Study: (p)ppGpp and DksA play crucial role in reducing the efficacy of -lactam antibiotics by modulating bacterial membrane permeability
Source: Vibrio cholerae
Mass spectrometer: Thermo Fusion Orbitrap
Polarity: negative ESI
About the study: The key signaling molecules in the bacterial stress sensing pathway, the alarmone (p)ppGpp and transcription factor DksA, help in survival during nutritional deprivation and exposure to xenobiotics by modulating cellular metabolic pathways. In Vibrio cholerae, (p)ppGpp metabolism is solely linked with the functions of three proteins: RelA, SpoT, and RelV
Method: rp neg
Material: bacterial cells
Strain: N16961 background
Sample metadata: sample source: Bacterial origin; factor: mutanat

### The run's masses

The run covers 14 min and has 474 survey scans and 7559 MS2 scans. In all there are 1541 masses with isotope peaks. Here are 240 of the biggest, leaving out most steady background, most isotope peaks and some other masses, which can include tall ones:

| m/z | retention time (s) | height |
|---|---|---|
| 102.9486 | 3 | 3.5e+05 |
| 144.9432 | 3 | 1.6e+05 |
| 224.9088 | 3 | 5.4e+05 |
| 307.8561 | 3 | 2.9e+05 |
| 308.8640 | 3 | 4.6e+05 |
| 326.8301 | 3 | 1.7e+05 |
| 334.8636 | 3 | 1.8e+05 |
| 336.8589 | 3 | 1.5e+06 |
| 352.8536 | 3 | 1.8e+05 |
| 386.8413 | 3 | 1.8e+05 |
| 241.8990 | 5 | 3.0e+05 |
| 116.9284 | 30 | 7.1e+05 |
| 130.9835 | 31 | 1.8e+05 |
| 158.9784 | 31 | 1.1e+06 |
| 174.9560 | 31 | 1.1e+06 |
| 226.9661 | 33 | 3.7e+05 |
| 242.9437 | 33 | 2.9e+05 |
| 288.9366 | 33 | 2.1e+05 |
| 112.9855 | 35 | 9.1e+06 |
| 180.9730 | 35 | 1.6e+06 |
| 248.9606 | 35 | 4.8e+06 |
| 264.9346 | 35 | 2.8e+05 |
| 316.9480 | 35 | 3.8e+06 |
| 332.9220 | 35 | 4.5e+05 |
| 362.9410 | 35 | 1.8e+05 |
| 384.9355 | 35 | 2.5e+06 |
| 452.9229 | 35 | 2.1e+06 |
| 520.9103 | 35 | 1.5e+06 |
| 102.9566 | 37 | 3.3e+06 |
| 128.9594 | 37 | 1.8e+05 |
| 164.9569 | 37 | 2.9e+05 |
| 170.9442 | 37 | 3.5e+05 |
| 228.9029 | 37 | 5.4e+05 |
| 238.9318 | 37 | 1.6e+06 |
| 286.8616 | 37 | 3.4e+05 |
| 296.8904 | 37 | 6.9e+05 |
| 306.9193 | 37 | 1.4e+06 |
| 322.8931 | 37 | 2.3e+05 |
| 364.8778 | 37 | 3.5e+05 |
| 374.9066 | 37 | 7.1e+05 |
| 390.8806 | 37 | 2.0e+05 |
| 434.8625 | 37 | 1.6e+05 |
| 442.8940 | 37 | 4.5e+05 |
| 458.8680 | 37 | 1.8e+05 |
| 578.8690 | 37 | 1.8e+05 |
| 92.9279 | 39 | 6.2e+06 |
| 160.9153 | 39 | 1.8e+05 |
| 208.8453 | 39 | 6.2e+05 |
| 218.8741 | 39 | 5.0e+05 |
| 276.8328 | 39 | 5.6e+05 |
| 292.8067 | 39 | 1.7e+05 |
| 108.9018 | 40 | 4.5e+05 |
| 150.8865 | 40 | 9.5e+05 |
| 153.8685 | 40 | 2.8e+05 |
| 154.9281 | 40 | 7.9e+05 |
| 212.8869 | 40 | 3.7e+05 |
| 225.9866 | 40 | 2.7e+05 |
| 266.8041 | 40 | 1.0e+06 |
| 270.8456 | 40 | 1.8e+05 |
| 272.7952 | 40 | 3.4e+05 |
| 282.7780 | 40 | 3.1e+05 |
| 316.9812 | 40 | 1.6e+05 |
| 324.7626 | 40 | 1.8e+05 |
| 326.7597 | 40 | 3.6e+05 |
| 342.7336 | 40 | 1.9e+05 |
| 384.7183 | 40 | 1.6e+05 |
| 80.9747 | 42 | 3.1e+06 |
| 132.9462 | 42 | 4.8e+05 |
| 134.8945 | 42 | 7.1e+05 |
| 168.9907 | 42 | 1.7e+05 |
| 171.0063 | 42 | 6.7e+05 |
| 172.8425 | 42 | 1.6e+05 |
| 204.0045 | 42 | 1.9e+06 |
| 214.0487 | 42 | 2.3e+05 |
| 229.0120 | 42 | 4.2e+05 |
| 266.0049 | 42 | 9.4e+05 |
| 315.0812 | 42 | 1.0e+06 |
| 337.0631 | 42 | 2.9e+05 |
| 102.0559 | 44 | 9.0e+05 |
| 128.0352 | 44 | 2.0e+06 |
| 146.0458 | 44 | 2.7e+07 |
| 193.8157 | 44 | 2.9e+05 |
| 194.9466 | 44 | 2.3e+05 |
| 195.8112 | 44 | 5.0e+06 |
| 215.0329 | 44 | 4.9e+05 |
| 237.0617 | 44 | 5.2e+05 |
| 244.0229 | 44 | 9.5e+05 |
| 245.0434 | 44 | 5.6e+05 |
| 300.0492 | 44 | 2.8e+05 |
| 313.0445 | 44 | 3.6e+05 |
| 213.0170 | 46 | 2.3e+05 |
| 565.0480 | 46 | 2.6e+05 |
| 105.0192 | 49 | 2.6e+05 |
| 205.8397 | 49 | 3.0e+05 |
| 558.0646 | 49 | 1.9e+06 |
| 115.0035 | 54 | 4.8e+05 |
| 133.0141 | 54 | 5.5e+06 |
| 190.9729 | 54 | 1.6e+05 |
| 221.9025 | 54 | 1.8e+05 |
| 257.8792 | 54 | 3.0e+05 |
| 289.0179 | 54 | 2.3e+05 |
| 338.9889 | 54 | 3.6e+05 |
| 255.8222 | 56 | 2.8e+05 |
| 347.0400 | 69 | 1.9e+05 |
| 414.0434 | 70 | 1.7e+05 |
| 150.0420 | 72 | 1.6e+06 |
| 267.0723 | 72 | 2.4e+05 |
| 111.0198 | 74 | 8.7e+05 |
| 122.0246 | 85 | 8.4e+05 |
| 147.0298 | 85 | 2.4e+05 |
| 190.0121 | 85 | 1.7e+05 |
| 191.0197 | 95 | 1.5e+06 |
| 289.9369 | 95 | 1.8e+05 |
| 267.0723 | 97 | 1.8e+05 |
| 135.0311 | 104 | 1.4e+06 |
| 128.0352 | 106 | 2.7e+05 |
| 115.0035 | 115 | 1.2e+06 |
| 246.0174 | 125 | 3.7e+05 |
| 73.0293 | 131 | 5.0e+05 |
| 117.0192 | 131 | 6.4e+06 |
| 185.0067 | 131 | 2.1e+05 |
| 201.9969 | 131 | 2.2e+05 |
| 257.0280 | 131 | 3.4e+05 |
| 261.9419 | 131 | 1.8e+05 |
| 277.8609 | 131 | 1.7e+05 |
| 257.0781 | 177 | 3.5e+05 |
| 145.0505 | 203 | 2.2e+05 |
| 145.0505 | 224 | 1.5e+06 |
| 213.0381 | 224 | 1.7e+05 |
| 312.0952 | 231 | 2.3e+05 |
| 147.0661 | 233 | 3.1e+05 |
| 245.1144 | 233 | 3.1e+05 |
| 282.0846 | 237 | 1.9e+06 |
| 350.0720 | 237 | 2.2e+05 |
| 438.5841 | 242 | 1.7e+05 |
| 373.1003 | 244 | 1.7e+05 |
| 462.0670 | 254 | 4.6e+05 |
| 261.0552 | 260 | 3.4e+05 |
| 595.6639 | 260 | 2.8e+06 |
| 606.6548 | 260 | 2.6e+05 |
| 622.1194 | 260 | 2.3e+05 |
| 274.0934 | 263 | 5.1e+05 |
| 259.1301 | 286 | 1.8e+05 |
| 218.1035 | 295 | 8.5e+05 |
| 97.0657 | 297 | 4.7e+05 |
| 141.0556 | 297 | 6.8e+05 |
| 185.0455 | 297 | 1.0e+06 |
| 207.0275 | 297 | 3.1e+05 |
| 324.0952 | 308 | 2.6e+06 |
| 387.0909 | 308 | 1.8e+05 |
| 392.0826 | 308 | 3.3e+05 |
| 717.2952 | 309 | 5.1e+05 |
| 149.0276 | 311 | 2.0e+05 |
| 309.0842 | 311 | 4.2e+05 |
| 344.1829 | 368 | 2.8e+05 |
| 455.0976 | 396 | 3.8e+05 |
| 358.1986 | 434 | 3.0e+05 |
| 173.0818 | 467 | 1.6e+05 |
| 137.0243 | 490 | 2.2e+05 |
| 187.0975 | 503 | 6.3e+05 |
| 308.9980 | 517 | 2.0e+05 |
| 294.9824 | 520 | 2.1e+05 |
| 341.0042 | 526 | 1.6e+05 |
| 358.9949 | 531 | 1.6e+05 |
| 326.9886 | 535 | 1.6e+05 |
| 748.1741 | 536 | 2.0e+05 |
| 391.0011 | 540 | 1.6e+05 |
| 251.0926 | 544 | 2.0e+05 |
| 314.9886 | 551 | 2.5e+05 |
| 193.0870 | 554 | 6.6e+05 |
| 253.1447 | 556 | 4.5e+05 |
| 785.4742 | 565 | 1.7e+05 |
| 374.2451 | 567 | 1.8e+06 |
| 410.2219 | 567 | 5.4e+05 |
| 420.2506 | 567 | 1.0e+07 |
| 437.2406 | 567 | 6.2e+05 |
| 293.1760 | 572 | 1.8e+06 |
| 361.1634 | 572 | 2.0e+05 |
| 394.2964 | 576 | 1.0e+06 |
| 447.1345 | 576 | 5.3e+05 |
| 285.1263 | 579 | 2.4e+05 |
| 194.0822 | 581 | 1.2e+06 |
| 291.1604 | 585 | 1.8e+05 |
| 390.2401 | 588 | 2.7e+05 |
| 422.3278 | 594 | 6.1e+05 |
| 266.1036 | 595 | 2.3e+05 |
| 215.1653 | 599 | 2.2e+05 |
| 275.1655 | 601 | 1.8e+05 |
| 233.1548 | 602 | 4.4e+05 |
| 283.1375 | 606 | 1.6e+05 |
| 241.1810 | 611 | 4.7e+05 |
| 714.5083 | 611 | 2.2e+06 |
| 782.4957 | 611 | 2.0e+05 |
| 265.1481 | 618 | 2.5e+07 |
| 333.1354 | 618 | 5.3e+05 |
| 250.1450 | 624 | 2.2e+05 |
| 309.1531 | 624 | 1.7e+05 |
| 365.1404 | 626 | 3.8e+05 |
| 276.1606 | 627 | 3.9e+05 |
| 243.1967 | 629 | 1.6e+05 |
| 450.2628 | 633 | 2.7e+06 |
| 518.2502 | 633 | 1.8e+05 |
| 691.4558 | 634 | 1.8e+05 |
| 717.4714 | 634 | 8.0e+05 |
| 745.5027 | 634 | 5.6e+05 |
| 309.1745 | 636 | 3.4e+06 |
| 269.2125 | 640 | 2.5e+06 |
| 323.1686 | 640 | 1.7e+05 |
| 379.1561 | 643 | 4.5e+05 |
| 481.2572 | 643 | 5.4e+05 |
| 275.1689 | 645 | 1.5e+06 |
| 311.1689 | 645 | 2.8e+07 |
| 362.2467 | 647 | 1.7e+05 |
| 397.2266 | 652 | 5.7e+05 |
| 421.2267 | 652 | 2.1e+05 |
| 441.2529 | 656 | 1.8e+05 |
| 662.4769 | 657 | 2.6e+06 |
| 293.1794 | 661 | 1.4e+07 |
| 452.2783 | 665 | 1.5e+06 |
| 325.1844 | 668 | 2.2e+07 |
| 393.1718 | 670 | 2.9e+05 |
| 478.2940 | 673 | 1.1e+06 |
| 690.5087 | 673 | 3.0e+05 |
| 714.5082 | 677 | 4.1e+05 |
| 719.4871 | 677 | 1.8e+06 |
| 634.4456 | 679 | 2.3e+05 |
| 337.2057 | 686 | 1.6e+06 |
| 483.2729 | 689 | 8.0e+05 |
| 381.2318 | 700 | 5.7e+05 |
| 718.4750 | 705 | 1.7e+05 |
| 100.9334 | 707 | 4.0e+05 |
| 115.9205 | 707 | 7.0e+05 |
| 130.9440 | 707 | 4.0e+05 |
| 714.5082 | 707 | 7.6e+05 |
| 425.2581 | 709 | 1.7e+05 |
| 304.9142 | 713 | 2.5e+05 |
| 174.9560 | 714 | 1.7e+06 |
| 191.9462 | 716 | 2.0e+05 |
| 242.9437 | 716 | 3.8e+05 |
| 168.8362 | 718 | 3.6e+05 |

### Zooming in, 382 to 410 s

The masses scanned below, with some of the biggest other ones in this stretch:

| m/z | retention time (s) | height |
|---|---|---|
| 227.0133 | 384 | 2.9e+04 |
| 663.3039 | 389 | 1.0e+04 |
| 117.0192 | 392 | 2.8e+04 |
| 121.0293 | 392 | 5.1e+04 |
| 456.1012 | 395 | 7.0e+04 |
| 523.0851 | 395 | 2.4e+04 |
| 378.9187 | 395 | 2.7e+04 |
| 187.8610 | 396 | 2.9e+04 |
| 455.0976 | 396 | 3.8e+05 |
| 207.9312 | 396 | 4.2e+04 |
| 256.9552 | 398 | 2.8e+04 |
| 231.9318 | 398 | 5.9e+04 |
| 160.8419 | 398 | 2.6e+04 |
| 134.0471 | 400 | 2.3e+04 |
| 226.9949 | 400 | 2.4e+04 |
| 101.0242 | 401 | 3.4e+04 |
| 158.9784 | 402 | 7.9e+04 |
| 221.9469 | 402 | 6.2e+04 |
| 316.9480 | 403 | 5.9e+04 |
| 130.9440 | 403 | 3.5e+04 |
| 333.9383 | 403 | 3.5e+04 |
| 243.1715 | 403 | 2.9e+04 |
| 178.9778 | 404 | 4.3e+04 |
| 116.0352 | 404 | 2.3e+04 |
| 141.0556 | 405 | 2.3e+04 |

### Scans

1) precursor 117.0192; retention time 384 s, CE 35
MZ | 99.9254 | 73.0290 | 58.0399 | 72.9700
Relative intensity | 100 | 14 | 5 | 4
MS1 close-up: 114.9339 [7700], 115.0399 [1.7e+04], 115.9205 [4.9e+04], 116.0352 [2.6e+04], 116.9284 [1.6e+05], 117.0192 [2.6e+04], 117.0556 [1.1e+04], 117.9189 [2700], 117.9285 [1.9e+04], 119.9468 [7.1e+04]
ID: Ion formula C4H5O4-; adduct and structure open. A better scan would help confirm this. Much of the strong signal is not assigned to this ion. The spectrum may be mixed.

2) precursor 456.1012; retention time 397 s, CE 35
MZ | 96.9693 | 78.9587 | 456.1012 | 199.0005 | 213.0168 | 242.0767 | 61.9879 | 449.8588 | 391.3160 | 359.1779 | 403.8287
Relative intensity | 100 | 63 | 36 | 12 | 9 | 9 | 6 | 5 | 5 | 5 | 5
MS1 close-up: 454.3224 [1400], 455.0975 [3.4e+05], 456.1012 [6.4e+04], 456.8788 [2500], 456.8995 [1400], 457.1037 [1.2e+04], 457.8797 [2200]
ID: [M-H]- of C17H21N4O9P; best candidate, uncertain: flavin mononucleotide, Cc1cc2nc3c(O)nc(=O)nc-3n(CC(O)C(O)C(O)COP(=O)(O)O)c2cc1C. (p = 0.58) Likely class: Pteridines and derivatives. The selected precursor is its M+1 isotope peak.

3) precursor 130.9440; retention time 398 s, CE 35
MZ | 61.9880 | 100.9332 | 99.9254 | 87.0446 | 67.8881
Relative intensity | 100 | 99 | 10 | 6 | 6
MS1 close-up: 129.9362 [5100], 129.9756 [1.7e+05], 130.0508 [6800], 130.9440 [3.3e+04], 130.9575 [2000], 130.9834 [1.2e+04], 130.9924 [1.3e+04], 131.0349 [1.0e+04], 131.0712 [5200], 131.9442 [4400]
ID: Likely inorganic or metal-containing ion. (p = 0.80) The spectrum may be mixed.

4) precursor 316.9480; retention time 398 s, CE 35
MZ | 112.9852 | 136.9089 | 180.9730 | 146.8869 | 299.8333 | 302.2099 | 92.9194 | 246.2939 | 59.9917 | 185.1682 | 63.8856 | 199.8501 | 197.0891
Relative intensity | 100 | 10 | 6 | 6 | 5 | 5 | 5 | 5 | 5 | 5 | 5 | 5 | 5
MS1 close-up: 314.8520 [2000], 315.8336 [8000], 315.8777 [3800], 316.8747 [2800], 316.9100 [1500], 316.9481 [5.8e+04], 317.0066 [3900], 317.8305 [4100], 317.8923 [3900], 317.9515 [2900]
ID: Likely inorganic or metal-containing ion. (p = 0.65)

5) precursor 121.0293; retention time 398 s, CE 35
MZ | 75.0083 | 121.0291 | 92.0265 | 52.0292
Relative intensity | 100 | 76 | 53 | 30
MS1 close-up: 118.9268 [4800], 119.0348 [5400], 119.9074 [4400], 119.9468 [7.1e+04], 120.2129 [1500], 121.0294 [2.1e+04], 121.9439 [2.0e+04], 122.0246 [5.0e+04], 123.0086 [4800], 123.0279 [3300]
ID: Ion formula C7H5O2-; adduct and structure open. A better scan would help confirm this. Much of the strong signal is not assigned to this ion.

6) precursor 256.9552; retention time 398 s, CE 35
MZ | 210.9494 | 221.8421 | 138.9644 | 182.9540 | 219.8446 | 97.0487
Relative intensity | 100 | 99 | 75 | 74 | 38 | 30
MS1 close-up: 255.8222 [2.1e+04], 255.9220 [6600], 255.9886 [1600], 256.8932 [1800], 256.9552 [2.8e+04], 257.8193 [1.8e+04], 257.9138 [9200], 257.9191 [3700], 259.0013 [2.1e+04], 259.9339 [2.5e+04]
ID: Likely inorganic or metal-containing ion. (p = 0.80)

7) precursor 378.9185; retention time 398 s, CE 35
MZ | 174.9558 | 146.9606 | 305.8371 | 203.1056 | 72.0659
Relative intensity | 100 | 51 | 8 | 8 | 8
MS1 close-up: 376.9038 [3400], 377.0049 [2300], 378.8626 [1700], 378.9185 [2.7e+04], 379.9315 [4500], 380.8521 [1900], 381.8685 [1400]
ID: Likely inorganic or metal-containing ion. (p = 0.65)

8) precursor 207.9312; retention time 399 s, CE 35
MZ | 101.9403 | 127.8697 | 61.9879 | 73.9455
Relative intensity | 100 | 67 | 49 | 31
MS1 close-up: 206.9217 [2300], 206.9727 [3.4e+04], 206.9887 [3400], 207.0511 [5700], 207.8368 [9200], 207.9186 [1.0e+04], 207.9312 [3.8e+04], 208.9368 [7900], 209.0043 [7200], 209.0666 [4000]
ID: Likely inorganic or metal-containing ion. (p = 0.80)

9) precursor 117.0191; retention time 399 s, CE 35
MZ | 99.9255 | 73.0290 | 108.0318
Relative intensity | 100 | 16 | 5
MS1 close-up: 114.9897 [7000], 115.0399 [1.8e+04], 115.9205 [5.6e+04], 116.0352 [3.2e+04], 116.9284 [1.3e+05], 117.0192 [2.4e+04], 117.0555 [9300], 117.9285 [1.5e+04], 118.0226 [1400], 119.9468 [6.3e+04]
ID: Ion formula C4H5O4-; adduct and structure open. A better scan would help confirm this. Much of the strong signal is not assigned to this ion. The spectrum may be mixed.

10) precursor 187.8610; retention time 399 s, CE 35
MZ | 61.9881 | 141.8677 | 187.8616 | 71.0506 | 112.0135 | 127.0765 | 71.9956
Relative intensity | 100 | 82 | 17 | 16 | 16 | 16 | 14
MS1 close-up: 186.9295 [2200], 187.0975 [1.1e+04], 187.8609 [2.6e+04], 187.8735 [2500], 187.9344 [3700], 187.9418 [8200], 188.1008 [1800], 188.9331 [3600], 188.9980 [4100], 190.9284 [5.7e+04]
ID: Likely inorganic or metal-containing ion. A better scan would help confirm this. (p = 0.78)

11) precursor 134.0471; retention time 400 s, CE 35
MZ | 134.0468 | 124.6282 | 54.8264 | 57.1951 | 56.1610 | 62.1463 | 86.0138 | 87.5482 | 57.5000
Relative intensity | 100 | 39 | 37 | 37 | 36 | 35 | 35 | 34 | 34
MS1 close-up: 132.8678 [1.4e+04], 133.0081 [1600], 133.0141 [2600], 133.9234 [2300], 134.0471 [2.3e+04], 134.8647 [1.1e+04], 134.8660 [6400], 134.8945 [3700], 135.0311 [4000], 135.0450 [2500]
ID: Ion formula C5H4N5-; adduct and structure open. A better scan would help confirm this. Much of the strong signal is not assigned to this ion.

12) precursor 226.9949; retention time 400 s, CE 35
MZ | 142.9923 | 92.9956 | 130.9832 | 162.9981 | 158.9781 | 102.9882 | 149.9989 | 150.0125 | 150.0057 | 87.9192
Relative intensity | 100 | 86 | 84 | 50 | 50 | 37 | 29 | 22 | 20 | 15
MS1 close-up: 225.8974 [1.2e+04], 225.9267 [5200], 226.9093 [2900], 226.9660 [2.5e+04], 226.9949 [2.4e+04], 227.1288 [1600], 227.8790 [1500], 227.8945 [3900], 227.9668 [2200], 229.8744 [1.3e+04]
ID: Best ion formula, uncertain: C5H2F7O2-. This spectrum alone may not be enough to confirm it. Much of the strong signal is not assigned to this ion. The spectrum may be mixed.

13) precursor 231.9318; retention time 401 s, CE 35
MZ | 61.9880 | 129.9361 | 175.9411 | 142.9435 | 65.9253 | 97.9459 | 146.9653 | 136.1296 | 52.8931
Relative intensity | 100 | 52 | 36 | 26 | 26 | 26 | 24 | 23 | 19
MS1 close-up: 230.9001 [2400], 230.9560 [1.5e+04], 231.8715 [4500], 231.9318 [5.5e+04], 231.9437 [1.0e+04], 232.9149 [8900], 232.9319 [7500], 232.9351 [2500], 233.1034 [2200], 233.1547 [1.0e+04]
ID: Likely inorganic or metal-containing ion. (p = 0.80)

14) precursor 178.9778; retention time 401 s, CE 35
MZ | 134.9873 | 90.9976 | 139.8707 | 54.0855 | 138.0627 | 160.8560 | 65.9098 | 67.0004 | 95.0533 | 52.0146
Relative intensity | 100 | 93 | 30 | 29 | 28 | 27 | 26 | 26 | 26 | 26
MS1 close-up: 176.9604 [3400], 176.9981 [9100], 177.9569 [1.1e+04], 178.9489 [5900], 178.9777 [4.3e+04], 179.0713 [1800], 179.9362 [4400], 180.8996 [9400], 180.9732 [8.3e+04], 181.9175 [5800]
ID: Likely inorganic or metal-containing ion. A better scan would help confirm this. (p = 0.78)

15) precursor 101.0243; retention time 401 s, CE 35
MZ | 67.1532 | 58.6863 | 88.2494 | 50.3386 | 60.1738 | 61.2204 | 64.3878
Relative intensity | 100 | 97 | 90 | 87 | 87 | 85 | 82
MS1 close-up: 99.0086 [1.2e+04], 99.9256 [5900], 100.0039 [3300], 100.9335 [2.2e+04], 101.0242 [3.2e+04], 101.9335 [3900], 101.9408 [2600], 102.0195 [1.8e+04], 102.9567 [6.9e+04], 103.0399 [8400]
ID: Ion formula C4H5O3-; adduct and structure open. May be an in-source fragment. Much of the strong signal is not assigned to this ion.

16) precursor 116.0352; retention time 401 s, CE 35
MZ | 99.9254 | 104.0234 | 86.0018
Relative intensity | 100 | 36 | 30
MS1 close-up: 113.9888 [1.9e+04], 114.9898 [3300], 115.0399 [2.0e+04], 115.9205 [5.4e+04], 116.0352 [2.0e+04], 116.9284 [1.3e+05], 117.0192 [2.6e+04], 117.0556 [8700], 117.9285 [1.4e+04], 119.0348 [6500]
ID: Best ion formula, uncertain: C4H6NO3-. A better scan would help confirm this. Much of the strong signal is not assigned to this ion. The spectrum may be mixed.

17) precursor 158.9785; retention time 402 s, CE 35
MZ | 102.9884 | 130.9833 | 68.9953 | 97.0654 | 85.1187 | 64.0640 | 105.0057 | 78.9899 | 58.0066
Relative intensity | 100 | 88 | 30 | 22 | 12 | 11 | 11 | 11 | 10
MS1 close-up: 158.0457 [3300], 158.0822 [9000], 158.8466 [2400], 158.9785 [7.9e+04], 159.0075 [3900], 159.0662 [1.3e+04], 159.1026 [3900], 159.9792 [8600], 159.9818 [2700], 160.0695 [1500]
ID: Mass differences fit CO to 130.9833. No confident formula. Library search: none.

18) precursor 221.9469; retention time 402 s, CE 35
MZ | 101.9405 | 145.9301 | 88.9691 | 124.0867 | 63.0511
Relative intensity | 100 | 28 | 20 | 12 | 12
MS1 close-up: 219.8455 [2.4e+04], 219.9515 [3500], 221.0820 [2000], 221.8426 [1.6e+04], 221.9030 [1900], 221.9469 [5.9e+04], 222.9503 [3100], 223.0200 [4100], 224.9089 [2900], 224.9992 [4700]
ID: Probably not a sample metabolite as such: iron adduct ion, FeC4H6O7-. (p = 0.66)

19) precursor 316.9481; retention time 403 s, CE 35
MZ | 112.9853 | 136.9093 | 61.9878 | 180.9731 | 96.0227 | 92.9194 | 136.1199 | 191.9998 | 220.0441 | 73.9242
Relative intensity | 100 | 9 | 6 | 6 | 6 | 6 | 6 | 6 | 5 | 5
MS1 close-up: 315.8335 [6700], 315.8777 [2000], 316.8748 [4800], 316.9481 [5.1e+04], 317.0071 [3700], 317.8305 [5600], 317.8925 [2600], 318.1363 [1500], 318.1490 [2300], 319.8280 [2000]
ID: Likely inorganic or metal-containing ion. (p = 0.80)

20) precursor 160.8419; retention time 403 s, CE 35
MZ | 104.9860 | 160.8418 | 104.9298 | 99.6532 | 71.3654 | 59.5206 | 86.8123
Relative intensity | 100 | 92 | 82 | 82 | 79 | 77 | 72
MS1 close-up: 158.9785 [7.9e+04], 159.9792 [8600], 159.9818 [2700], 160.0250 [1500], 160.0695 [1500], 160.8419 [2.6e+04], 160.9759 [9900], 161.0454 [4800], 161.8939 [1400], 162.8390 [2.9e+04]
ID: Likely inorganic or metal-containing ion. A better scan would help confirm this. (p = 0.78)

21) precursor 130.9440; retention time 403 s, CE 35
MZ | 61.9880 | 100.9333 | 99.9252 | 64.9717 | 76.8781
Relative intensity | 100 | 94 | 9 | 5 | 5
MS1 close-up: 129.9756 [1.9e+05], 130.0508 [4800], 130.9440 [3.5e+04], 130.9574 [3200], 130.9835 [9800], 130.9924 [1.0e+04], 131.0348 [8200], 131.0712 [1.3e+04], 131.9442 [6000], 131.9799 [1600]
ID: Likely inorganic or metal-containing ion. (p = 0.80) The spectrum may be mixed.

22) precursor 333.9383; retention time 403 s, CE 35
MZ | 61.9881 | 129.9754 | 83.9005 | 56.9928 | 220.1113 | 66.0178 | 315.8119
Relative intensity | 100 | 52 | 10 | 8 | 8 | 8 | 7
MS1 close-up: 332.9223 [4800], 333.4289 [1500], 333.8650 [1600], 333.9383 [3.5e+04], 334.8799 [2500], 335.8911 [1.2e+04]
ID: Probably not a sample metabolite as such: salt cluster ion, C4NO7F6Na2-. A better scan would help confirm this. (p = 0.95)

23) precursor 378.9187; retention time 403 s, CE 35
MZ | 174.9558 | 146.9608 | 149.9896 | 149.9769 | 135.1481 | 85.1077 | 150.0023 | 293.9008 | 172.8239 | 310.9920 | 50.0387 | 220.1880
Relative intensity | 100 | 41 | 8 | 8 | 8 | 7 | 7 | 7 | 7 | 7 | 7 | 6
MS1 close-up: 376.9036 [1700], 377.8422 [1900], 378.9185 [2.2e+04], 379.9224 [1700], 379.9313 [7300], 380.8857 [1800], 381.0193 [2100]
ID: Likely inorganic or metal-containing ion. (p = 0.80)

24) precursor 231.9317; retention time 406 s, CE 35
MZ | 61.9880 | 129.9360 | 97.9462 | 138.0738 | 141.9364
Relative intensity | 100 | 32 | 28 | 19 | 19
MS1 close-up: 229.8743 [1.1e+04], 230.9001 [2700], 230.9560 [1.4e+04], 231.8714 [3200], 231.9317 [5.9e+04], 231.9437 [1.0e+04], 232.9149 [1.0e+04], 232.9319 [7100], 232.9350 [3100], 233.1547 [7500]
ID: Likely inorganic or metal-containing ion. A better scan would help confirm this. (p = 0.78)

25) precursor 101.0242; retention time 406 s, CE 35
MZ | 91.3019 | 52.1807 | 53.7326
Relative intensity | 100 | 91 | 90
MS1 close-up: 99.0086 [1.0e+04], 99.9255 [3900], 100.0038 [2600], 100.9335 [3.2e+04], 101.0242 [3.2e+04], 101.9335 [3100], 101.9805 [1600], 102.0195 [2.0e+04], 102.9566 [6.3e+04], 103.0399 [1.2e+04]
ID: Best ion formula, uncertain: C4H5O3-. May be an in-source fragment. Much of the strong signal is not assigned to this ion.

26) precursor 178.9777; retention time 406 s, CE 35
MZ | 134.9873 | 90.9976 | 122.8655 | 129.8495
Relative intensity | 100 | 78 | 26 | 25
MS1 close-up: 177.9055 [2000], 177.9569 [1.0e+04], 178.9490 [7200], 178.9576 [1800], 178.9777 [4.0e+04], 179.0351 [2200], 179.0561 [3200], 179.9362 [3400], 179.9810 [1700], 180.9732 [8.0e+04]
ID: Likely inorganic or metal-containing ion. (p = 0.80)

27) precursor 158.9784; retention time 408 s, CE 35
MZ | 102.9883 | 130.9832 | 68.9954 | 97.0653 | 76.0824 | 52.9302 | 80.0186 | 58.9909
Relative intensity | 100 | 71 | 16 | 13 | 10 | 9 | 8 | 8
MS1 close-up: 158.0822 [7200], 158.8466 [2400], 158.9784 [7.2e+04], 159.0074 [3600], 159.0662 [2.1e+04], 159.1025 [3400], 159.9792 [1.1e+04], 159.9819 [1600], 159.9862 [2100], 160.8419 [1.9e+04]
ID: Mass differences fit CO to 130.9832. No confident formula. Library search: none.

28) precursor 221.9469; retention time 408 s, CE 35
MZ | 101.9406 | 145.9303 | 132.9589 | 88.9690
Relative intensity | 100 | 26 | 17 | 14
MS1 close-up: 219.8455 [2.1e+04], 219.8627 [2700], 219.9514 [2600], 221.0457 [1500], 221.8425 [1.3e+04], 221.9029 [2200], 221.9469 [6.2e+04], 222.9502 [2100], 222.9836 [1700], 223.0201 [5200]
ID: Likely inorganic or metal-containing ion. (p = 0.80)

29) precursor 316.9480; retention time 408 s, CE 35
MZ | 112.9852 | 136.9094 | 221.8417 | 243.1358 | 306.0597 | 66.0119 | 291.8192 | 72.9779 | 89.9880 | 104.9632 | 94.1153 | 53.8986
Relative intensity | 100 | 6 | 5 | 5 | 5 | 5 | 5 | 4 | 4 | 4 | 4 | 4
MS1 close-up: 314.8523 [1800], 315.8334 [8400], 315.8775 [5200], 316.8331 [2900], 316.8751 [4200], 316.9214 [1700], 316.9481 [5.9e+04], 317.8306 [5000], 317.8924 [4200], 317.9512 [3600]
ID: Likely inorganic or metal-containing ion. (p = 0.80)

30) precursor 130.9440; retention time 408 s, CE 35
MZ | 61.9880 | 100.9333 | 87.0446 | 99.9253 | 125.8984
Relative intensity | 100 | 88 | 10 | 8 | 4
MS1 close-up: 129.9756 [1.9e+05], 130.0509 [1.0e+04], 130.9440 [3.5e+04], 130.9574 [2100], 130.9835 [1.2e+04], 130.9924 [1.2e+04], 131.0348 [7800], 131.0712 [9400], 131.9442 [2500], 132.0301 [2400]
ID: Likely inorganic or metal-containing ion. (p = 0.80) The spectrum may be mixed.

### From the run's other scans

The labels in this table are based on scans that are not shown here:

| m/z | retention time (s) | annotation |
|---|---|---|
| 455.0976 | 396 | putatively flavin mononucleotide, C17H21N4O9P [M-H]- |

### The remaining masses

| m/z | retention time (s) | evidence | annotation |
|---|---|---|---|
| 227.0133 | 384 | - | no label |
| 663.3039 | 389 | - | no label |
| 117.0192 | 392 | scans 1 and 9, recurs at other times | probably C4H5O4- (the spectrum may be mixed) (perhaps background, or a peak's tail) |
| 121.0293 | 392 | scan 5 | probably C7H5O2- (the spectrum may be mixed) |
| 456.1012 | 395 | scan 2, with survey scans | probably an isotope peak of 455.0976 |
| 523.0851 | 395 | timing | probably [M-H+HCOONa]- of the molecule that gives 455.0976 (putatively flavin mononucleotide) |
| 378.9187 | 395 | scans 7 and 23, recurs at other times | probably an inorganic or metal-containing ion (perhaps background, or a peak's tail) |
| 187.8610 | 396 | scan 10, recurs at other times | probably an inorganic or metal-containing ion (perhaps background, or a peak's tail) |
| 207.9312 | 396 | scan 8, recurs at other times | probably an inorganic or metal-containing ion (perhaps background, or a peak's tail) |
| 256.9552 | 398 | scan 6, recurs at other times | probably an inorganic or metal-containing ion (perhaps background, or a peak's tail) |
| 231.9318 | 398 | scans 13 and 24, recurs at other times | probably an inorganic or metal-containing ion (perhaps background, or a peak's tail) |
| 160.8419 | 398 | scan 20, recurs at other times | probably an inorganic or metal-containing ion (perhaps background, or a peak's tail) |
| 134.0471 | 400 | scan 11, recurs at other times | probably C5H4N5- (the spectrum may be mixed) (perhaps background, or a peak's tail) |
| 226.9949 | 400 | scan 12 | tentatively C5H2F7O2- (the spectrum may be mixed) |
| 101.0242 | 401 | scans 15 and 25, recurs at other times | probably C4H5O3- (the spectrum may be mixed) (perhaps background, or a peak's tail) |
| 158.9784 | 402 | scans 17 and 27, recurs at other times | no label (perhaps background, or a peak's tail) |
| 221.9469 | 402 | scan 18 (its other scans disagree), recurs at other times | probably an iron adduct ion (perhaps background, or a peak's tail) |
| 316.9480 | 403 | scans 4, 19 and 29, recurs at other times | probably an inorganic or metal-containing ion (perhaps background, or a peak's tail) |
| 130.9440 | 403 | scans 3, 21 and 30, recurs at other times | probably an inorganic or metal-containing ion (perhaps background, or a peak's tail) |
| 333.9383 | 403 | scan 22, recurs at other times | probably a salt cluster ion (perhaps background, or a peak's tail) |
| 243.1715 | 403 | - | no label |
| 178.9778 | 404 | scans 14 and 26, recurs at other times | probably an inorganic or metal-containing ion (perhaps background, or a peak's tail) |
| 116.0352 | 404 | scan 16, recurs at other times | tentatively C4H6NO3- (the spectrum may be mixed) (perhaps background, or a peak's tail) |
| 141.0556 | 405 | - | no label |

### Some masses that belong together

- At 396 s, 2 masses probably come from one molecule, putatively flavin mononucleotide (C17H21N4O9P): 455.0976 [M-H]- and 523.0851 [M-H+HCOONa]-.